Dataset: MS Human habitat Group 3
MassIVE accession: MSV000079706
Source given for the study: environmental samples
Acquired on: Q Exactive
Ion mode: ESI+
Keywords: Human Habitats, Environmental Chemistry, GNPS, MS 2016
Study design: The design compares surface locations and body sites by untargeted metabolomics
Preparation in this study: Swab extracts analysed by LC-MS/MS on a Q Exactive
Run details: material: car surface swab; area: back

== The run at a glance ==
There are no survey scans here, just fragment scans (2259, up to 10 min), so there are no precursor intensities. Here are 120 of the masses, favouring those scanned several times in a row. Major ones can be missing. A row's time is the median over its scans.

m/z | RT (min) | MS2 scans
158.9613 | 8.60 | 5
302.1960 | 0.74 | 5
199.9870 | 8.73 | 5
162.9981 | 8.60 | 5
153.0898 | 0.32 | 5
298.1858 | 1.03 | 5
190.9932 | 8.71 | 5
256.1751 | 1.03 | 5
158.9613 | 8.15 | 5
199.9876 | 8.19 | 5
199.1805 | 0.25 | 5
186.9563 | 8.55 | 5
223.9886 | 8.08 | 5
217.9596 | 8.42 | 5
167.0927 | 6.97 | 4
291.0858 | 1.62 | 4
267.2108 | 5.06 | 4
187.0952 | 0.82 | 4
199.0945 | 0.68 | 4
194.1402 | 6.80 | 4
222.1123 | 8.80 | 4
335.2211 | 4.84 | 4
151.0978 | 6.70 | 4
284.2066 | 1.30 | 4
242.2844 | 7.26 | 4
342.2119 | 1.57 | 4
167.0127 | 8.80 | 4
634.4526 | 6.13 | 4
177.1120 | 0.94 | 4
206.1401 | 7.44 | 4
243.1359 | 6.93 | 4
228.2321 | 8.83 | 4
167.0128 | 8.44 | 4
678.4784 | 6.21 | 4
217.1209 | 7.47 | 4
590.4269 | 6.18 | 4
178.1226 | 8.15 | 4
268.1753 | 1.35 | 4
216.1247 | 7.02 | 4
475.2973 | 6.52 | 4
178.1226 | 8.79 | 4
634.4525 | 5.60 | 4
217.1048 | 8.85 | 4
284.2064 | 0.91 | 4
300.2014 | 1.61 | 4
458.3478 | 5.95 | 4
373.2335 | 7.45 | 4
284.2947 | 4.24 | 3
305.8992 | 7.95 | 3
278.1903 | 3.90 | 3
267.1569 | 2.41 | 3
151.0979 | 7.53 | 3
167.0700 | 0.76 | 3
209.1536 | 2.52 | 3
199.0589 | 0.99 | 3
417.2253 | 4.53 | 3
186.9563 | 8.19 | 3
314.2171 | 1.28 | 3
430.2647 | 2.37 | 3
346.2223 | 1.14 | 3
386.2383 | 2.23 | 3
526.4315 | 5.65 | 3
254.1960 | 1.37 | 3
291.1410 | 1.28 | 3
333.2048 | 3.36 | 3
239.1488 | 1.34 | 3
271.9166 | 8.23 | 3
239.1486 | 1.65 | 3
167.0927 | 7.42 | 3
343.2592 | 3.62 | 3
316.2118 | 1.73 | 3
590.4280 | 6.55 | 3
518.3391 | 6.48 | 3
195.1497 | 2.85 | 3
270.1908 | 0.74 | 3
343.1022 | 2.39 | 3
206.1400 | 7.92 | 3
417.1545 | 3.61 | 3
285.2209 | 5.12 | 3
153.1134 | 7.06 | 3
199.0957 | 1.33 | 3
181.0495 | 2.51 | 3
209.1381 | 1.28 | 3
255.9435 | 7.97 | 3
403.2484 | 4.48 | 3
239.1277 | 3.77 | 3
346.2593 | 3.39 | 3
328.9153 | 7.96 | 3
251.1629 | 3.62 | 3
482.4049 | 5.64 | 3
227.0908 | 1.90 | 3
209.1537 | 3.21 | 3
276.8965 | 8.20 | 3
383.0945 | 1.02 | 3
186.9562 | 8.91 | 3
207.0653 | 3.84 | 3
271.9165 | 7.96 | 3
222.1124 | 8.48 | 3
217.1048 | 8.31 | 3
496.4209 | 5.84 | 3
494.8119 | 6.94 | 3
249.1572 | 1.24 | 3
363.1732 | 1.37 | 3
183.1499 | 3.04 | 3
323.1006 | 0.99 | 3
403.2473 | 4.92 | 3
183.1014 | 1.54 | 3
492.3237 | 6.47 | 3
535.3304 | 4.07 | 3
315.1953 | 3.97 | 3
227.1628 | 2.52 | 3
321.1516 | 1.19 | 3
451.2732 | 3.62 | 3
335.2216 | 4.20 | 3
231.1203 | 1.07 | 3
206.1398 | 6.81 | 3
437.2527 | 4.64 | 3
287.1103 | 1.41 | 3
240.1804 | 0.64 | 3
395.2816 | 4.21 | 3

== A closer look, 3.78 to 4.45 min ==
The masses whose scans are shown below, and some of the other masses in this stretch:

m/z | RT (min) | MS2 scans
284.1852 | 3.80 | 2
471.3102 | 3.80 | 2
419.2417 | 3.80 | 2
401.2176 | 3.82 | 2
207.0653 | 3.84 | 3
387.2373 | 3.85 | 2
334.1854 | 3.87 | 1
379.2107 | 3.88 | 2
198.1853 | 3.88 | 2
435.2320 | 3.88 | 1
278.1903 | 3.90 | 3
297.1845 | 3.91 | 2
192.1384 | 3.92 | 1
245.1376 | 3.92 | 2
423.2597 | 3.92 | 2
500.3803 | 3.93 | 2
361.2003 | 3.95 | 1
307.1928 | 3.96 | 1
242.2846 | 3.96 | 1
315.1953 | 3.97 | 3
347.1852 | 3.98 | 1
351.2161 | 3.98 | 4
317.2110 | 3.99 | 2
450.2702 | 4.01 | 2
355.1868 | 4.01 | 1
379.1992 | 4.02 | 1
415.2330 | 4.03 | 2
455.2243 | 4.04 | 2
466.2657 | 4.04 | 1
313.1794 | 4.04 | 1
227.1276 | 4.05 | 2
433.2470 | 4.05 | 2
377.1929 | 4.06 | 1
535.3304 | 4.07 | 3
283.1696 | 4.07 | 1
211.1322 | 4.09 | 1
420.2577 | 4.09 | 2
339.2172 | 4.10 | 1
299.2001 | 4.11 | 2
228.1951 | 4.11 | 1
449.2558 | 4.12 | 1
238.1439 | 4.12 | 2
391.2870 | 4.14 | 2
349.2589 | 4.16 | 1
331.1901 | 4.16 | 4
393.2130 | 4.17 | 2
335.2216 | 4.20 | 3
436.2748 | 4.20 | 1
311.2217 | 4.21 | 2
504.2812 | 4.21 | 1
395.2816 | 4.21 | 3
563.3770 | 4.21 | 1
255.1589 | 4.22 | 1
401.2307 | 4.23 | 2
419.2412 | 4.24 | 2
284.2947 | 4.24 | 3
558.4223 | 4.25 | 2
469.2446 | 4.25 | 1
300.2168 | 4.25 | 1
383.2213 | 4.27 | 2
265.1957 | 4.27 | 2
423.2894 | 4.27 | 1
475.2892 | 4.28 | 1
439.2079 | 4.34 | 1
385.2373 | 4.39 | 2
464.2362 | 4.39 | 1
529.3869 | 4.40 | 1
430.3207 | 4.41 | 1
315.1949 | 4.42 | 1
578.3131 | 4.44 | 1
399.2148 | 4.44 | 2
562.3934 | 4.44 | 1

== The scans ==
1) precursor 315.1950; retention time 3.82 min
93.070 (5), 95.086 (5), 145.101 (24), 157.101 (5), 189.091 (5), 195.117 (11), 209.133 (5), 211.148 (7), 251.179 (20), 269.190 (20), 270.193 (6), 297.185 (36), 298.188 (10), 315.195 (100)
Composition C20H27O3+; not identified further. Likely class: Prenol lipids.
Peak assignments:
- 93.070: C7H9+
- 95.086: C7H11+
- 145.101: C11H13+
- 157.101: C12H13+
- 189.091: C12H13O2+
- 195.117: C15H15+
- 209.133: C16H17+
- 211.148: C16H19+
- 251.179: C19H23+ (loss of CH2O2 + H2O)
- 269.190: C19H25O+ (loss of CH2O2)
- 297.185: C20H25O2+ (loss of H2O)
- 315.195: C20H27O3+ precursor

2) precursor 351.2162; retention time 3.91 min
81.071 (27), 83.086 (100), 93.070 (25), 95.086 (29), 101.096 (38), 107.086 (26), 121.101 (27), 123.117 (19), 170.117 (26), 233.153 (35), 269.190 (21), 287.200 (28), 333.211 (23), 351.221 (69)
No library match. No formula scored well. Neutral losses: CH2O2 + H2O to 287.200. Small ions: 123.117 C9H15+, 121.101 C9H13+, 107.086 C8H11+, 101.096 C6H13O+, 95.086 C7H11+, 93.070 C7H9+, 83.086 C6H11+.

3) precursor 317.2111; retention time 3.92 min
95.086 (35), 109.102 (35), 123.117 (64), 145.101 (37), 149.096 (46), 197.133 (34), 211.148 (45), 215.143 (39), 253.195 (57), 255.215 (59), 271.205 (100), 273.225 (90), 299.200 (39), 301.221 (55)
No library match. No formula scored well. Neutral losses: H2O to 299.200, CH2O2 to 271.205, CH2O2 + H2O to 253.195. Small ions: 145.101 C11H13+, 123.117 C9H15+, 109.102 C8H13+, 95.086 C7H11+.

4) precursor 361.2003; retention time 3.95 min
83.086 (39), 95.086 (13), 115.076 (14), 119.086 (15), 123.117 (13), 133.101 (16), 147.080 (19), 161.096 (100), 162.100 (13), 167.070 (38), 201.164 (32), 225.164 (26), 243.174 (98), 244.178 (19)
Composition C21H29O5+; not identified further.
Peak assignments:
- 83.086: C6H11+
- 95.086: C7H11+
- 115.076: C6H11O2+
- 119.086: C9H11+
- 123.117: C9H15+
- 147.080: C10H11O+
- 161.096: C11H13O+
- 167.070: C9H11O3+
- 201.164: C15H21+
- 225.164: C17H21+
- 243.174: C17H23O+

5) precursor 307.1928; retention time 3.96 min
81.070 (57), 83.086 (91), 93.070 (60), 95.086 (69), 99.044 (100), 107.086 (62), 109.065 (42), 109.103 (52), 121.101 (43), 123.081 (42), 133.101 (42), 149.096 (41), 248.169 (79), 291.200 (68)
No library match. No formula scored well. Small ions: 121.101 C9H13+, 109.065 C7H9O+, 107.086 C8H11+, 99.044 C5H7O2+, 95.086 C7H11+, 93.070 C7H9+, 83.086 C6H11+, 81.070 C6H9+.

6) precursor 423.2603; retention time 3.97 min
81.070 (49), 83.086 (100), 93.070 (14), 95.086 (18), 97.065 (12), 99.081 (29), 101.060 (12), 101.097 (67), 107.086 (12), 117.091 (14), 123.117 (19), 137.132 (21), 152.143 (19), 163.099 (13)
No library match. Ranked ion formulas (unconfirmed): C21H35N4O5+ 0.19. Small ions: 152.143 C10H18N+, 137.132 C10H17+, 123.117 C9H15+, 117.091 C6H13O2+, 107.086 C8H11+, 101.097 C6H13O+, 101.060 C5H9O2+, 99.081 C6H11O+, 97.065 C6H9O+, 95.086 C7H11+, 93.070 C7H9+, 83.086 C6H11+, 81.070 C6H9+.

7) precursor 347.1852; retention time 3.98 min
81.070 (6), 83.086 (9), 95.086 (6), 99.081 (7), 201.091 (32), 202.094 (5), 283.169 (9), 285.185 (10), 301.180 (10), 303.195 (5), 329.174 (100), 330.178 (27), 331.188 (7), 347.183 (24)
Composition C20H27O5+; not identified further. Likely class: Prenol lipids.
Peak assignments:
- 81.070: C6H9+
- 83.086: C6H11+
- 95.086: C7H11+
- 99.081: C6H11O+
- 201.091: C13H13O2+
- 283.169: C19H23O2+ (loss of CH2O2 + H2O)
- 285.185: C19H25O2+ (loss of CH2O3)
- 301.180: C19H25O3+ (loss of CH2O2)
- 303.195: C19H27O3+ (loss of CO2)
- 329.174: C20H25O4+ (loss of H2O)
- 347.183: C20H27O5+ precursor

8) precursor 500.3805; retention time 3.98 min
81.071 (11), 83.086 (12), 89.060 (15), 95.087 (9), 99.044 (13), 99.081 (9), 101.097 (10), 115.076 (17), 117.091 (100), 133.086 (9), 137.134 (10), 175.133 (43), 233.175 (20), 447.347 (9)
[M+NH4]+ of C24H50O9; a weak lead is PPG (8), CC(O)COC(C)COC(C)COC(C)COC(C)COC(C)COC(C)COC(C)CO or something close to it. This scan alone may not settle the call.
Ranked candidates for C24H50O9 [M+NH4]+:
- PPG (8), CC(O)COC(C)COC(C)COC(C)COC(C)COC(C)COC(C)COC(C)CO (37%)
- CC(O)COC(C)COC(C)COC(C)COCC(C)OCC(C)OCC(C)OCC(C)O (9%)
- OCCCOCCCOCCCOCCCOCCCOCCCOCCCOCCCO (6%)
- something else (48%)
Peak assignments:
- 81.071: C6H9+
- 83.086: C6H11+
- 89.060: C4H9O2+
- 99.044: C5H7O2+
- 99.081: C6H11O+
- 101.097: C6H13O+
- 115.076: C6H11O2+
- 117.091: C6H13O2+
- 175.133: C9H19O3+
- 233.175: C12H25O4+

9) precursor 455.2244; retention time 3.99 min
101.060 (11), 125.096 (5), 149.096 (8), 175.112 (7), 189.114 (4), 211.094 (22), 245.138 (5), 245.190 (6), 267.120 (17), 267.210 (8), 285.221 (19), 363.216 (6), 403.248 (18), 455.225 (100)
Ion formula probably C21H36NaO9+.
Peak assignments:
- 101.060: C5H9O2+
- 125.096: C8H13O+
- 149.096: C10H13O+
- 175.112: C12H15O+
- 211.094: C9H16NaO4+
- 245.138: C12H21O5+
- 245.190: C17H25O+
- 267.120: C12H20NaO5+
- 267.210: C20H27+
- 455.225: C21H36NaO9+ precursor

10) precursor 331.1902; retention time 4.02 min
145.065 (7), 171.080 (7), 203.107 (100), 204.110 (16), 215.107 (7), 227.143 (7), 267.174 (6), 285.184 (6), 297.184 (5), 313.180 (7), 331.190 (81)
[M+H]+ of C20H26O4; best candidate, uncertain: 15-Hydroxy-7-oxodehydroabietic acid, CC(C)(O)c1ccc2c(c1)C(=O)CC1C(C)(C(=O)O)CCCC21C. Likely class: Prenol lipids.
Ranked candidates for C20H26O4 [M+H]+:
- 15-Hydroxy-7-oxodehydroabietic acid, CC(C)(O)c1ccc2c(c1)C(=O)CC1C(C)(C(=O)O)CCCC21C (61%)
- something else (39%)
Peak assignments:
- 145.065: C10H9O+
- 171.080: C12H11O+
- 203.107: C13H15O2+
- 215.107: C14H15O2+
- 227.143: C16H19O+
- 267.174: C19H23O+ (loss of CH2O2 + H2O)
- 285.184: C19H25O2+ (loss of CH2O2)
- 313.180: C20H25O3+ (loss of H2O)
- 331.190: C20H27O4+ precursor

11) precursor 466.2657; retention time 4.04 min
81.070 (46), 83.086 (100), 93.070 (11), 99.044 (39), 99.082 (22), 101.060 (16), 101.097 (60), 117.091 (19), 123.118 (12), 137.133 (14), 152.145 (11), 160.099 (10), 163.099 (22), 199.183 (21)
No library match. Ranked ion formulas (unconfirmed): C21H40NO10+ 0.27. Small ions: 137.133 C10H17+, 117.091 C6H13O2+, 101.097 C6H13O+, 101.060 C5H9O2+, 99.044 C5H7O2+, 93.070 C7H9+, 83.086 C6H11+, 81.070 C6H9+.

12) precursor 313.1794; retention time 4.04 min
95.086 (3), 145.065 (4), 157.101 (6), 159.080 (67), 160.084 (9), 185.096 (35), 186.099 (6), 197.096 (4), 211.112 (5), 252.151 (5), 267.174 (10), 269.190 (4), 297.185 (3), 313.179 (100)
Composition C20H25O3+; not identified further. Likely class: Prenol lipids.
Peak assignments:
- 95.086: C7H11+
- 145.065: C10H9O+
- 157.101: C12H13+
- 159.080: C11H11O+
- 185.096: C13H13O+
- 197.096: C14H13O+
- 211.112: C15H15O+
- 267.174: C19H23O+ (loss of CH2O2)
- 269.190: C19H25O+ (loss of CO2)
- 313.179: C20H25O3+ precursor

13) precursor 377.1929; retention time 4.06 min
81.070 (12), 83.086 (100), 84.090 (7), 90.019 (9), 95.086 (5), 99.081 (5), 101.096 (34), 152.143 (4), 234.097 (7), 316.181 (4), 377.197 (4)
Composition C19H30NaO6+; not identified further. Another ion of the same compound would help confirm this.
Peak assignments:
- 81.070: C6H9+
- 83.086: C6H11+
- 95.086: C7H11+
- 99.081: C6H11O+
- 101.096: C6H13O+
- 377.197: C19H30NaO6+ precursor

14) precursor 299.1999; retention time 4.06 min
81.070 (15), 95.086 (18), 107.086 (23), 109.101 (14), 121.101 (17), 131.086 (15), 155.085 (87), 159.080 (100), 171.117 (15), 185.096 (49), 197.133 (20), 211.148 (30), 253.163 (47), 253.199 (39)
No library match. Ranked ion formulas (unconfirmed): C20H27O2+ 0.37. Small ions: 171.117 C13H15+, 155.085 C12H11+, 131.086 C10H11+, 121.101 C9H13+, 109.101 C8H13+, 107.086 C8H11+, 95.086 C7H11+, 81.070 C6H9+.

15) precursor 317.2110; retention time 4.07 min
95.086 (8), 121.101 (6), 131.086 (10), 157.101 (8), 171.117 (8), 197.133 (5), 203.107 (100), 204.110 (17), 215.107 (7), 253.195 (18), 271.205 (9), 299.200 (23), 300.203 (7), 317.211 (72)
Composition C20H29O3+; not identified further.
Peak assignments:
- 95.086: C7H11+
- 121.101: C9H13+
- 131.086: C10H11+
- 157.101: C12H13+
- 171.117: C13H15+
- 197.133: C15H17+
- 203.107: C13H15O2+
- 215.107: C14H15O2+
- 253.195: C19H25+ (loss of CH2O2 + H2O)
- 271.205: C19H27O+ (loss of CH2O2)
- 299.200: C20H27O2+ (loss of H2O)
- 317.211: C20H29O3+ precursor

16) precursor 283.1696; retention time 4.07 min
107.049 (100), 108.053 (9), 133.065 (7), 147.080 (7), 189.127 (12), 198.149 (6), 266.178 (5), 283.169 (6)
Composition C19H23O2+; not identified further.
Ranked candidates for C19H24O3 [M+H-H2O]+:
- Centrolobol, Oc1ccc(CCCCC(O)CCc2ccc(O)cc2)cc1 (10%)
- something else (90%)
Peak assignments:
- 107.049: C7H7O+
- 133.065: C9H9O+
- 147.080: C10H11O+
- 189.127: C13H17O+ (loss of C6H6O)
- 283.169: C19H23O2+ precursor

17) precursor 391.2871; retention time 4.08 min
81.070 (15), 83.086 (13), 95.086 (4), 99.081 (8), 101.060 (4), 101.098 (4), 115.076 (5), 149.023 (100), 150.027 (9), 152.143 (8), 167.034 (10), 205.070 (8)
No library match. Ranked ion formulas (unconfirmed): C21H43O4S+ 0.21. Small ions: 152.143 C10H18N+, 99.081 C6H11O+, 83.086 C6H11+, 81.070 C6H9+.

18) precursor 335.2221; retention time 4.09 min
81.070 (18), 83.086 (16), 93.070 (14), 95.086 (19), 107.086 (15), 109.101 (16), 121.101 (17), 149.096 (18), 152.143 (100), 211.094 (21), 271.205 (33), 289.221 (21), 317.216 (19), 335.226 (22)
Composition C20H31O4+; not identified further.
Peak assignments:
- 81.070: C6H9+
- 83.086: C6H11+
- 93.070: C7H9+
- 95.086: C7H11+
- 107.086: C8H11+
- 109.101: C8H13+
- 121.101: C9H13+
- 149.096: C10H13O+
- 271.205: C19H27O+ (loss of CH2O2 + H2O)
- 335.226: C20H31O4+ precursor

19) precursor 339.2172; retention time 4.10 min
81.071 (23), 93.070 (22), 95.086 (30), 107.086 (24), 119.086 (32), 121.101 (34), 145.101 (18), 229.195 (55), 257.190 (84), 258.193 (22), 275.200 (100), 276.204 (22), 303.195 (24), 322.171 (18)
Likely formula C19H30O5 ([M+H]+, ion C19H31O5+).
Peak assignments:
- 81.071: C6H9+
- 93.070: C7H9+
- 95.086: C7H11+
- 107.086: C8H11+
- 119.086: C9H11+
- 121.101: C9H13+
- 145.101: C11H13+
- 229.195: C17H25+
- 257.190: C18H25O+
- 275.200: C18H27O2+ (loss of CH2O2 + H2O)
- 303.195: C19H27O3+ (loss of 2 H2O)

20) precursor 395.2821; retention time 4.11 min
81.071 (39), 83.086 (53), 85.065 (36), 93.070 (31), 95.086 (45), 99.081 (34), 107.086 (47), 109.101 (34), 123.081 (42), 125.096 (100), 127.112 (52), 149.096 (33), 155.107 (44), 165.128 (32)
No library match. Ranked ion formulas (unconfirmed): C20H43O5S+ 0.22. Small ions: 109.101 C8H13+, 107.086 C8H11+, 99.081 C6H11O+, 95.086 C7H11+, 93.070 C7H9+, 85.065 C5H9O+, 83.086 C6H11+, 81.071 C6H9+.

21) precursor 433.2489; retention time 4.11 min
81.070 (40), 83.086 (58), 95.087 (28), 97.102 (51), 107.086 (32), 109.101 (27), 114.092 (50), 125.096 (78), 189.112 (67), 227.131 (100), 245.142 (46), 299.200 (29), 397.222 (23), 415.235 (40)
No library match. No formula scored well. Small ions: 114.092 C6H12NO+, 109.101 C8H13+, 107.086 C8H11+, 97.102 C7H13+, 83.086 C6H11+, 81.070 C6H9+.

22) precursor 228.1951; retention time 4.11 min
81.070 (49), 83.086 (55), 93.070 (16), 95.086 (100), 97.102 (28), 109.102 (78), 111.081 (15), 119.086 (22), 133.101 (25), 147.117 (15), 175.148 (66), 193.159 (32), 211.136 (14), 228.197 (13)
Composition C13H26NO2+; not identified further. Likely class: Fatty Acyls.
Peak assignments:
- 81.070: C6H9+
- 83.086: C6H11+
- 93.070: C7H9+
- 95.086: C7H11+
- 97.102: C7H13+
- 109.102: C8H13+
- 111.081: C7H11O+
- 119.086: C9H11+
- 147.117: C11H15+
- 175.148: C13H19+ (loss of 2 H2O + NH3)
- 193.159: C13H21O+ (loss of H2O + NH3)
- 228.197: C13H26NO2+ precursor

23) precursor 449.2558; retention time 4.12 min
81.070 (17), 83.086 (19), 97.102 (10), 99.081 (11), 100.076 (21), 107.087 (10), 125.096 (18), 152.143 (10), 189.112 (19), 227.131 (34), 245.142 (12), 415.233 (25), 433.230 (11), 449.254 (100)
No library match. No formula scored well. Small ions: 152.143 C10H18N+, 100.076 C5H10NO+, 99.081 C6H11O+, 97.102 C7H13+, 83.086 C6H11+, 81.070 C6H9+.

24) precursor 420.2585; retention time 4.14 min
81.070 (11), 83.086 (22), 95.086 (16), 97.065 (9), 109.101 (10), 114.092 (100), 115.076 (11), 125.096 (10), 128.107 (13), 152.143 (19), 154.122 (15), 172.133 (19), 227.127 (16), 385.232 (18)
Ion formula probably C20H38NO8+. This scan alone may not settle the call.
Peak assignments:
- 81.070: C6H9+
- 83.086: C6H11+
- 95.086: C7H11+
- 97.065: C6H9O+
- 109.101: C8H13+
- 115.076: C6H11O2+
- 125.096: C8H13O+
- 152.143: C10H18N+
- 154.122: C9H16NO+
- 172.133: C9H18NO2+
- 227.127: C12H19O4+

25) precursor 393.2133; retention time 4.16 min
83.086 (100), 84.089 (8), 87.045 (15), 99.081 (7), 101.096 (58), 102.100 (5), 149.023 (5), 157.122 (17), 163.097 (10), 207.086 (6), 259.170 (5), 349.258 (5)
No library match. Ranked ion formulas (unconfirmed): C18H33O9+ 0.25. Small ions: 101.096 C6H13O+, 99.081 C6H11O+, 87.045 C4H7O2+, 83.086 C6H11+.

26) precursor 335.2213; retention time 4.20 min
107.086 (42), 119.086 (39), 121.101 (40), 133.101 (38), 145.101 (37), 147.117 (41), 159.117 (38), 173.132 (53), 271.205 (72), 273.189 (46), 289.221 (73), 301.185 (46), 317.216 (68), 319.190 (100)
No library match. No formula scored well. Neutral losses: CH2O2 + H2O to 271.205. Small ions: 173.132 C13H17+, 159.117 C12H15+, 147.117 C11H15+, 145.101 C11H13+, 121.101 C9H13+, 119.086 C9H11+, 107.086 C8H11+.

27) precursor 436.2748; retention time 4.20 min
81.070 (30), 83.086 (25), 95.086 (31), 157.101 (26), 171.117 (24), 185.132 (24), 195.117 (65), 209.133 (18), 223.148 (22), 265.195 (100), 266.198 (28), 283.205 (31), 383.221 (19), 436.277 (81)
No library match. No formula scored well. Small ions: 171.117 C13H15+, 157.101 C12H13+, 95.086 C7H11+, 83.086 C6H11+, 81.070 C6H9+.

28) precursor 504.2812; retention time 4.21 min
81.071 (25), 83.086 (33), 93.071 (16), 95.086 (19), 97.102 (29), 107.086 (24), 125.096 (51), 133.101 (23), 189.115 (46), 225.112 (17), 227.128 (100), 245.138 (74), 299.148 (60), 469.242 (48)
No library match. Ranked ion formulas (unconfirmed): C24H42NO10+ 0.60. Assuming C24H42NO10+: fragment formulas: 469.242 C24H37O9+, 299.148 C15H23O6+, 245.138 C12H21O5+, 227.128 C12H19O4+, 225.112 C12H17O4+, 125.096 C8H13O+, 107.086 C8H11+, 97.102 C7H13+, 95.086 C7H11+, 83.086 C6H11+, 81.071 C6H9+.

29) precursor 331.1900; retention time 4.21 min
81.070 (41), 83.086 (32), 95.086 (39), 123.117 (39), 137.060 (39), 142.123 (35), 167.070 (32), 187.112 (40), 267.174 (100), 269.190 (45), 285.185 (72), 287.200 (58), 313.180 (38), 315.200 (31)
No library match. No formula scored well. Neutral losses: H2O to 313.180, CO2 to 287.200, CH2O2 to 285.185, CH2O2 + H2O to 267.174. Small ions: 123.117 C9H15+, 95.086 C7H11+, 83.086 C6H11+, 81.070 C6H9+.

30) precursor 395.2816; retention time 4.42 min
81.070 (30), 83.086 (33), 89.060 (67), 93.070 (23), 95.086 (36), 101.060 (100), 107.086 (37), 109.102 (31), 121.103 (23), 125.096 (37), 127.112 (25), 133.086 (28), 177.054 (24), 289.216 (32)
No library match. No formula scored well. Small ions: 109.102 C8H13+, 107.086 C8H11+, 101.060 C5H9O2+, 95.086 C7H11+, 93.070 C7H9+, 89.060 C4H9O2+, 83.086 C6H11+, 81.070 C6H9+. Commonly read as 89.060 (polyethylene glycol unit), though other structures fit.

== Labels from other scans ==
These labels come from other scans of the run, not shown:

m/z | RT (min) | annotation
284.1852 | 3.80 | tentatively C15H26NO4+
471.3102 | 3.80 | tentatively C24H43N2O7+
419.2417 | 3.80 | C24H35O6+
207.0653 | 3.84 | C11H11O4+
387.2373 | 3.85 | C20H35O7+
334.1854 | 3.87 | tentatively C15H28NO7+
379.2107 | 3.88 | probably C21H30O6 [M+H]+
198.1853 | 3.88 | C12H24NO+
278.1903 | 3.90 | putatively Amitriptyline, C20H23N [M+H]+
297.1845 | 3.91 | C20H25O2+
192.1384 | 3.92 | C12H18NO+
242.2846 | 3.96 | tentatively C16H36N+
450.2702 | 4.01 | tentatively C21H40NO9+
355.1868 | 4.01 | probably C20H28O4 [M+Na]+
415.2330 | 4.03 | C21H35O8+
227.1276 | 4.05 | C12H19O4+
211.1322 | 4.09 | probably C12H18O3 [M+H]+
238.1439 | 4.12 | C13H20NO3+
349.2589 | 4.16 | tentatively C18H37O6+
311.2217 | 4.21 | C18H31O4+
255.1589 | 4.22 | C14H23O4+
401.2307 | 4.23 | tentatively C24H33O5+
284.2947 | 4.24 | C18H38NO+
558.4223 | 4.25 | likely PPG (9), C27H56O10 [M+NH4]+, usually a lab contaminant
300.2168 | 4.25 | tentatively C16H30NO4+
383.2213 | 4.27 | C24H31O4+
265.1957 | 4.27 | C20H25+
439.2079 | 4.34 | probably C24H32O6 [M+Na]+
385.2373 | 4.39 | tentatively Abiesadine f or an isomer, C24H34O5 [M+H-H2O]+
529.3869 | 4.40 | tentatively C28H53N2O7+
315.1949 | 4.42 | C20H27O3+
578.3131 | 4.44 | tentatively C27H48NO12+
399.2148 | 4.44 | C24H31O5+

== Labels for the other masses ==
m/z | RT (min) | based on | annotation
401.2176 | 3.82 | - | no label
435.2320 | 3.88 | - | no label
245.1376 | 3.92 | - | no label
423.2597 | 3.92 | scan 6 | no label
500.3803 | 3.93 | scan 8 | tentatively PPG (8) or an isomer, C24H50O9 [M+NH4]+, usually a lab contaminant
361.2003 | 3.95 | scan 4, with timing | probably [M+H-H2O]+ of the molecule that gives 379.2107 (C21H30O6)
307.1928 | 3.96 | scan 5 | no label
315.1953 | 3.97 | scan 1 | C20H27O3+
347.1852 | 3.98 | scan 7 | C20H27O5+
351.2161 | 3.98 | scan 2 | no label
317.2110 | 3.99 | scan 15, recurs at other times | C20H29O3+ (perhaps background, or a peak's tail)
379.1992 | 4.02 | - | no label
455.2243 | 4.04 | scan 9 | tentatively C21H36NaO9+
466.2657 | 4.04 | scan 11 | no label
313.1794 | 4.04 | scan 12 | C20H25O3+
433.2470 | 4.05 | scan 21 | no label
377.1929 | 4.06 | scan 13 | probably C19H30NaO6+
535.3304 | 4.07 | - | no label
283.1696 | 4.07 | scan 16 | C19H23O2+
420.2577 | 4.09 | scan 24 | tentatively C20H38NO8+
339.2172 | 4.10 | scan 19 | probably C19H30O5 [M+H]+
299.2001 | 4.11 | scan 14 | no label
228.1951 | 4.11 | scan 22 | C13H26NO2+
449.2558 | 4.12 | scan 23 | no label
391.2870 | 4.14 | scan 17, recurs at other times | no label (perhaps background, or a peak's tail)
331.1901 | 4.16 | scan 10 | tentatively 15-Hydroxy-7-oxodehydroabietic acid, C20H26O4 [M+H]+
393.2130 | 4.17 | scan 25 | no label
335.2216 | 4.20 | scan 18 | C20H31O4+
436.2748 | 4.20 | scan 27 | no label
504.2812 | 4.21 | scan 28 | no label
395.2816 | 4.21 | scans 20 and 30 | no label
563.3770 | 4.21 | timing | probably [M+Na]+ of the molecule that gives 558.4223 (likely PPG (9)), usually a lab contaminant
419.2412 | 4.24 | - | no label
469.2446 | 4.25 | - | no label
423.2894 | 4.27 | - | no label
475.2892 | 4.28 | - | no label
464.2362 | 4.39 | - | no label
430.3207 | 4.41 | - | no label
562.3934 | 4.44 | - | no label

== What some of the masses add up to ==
- At 3.88 min, 2 masses probably come from one molecule, C21H30O6: 379.2107 [M+H]+ and 361.2003 [M+H-H2O]+.
- At 4.25 min, 2 masses probably come from one molecule, likely PPG (9) (C27H56O10), usually a lab contaminant: 558.4223 [M+NH4]+ and 563.3770 [M+Na]+.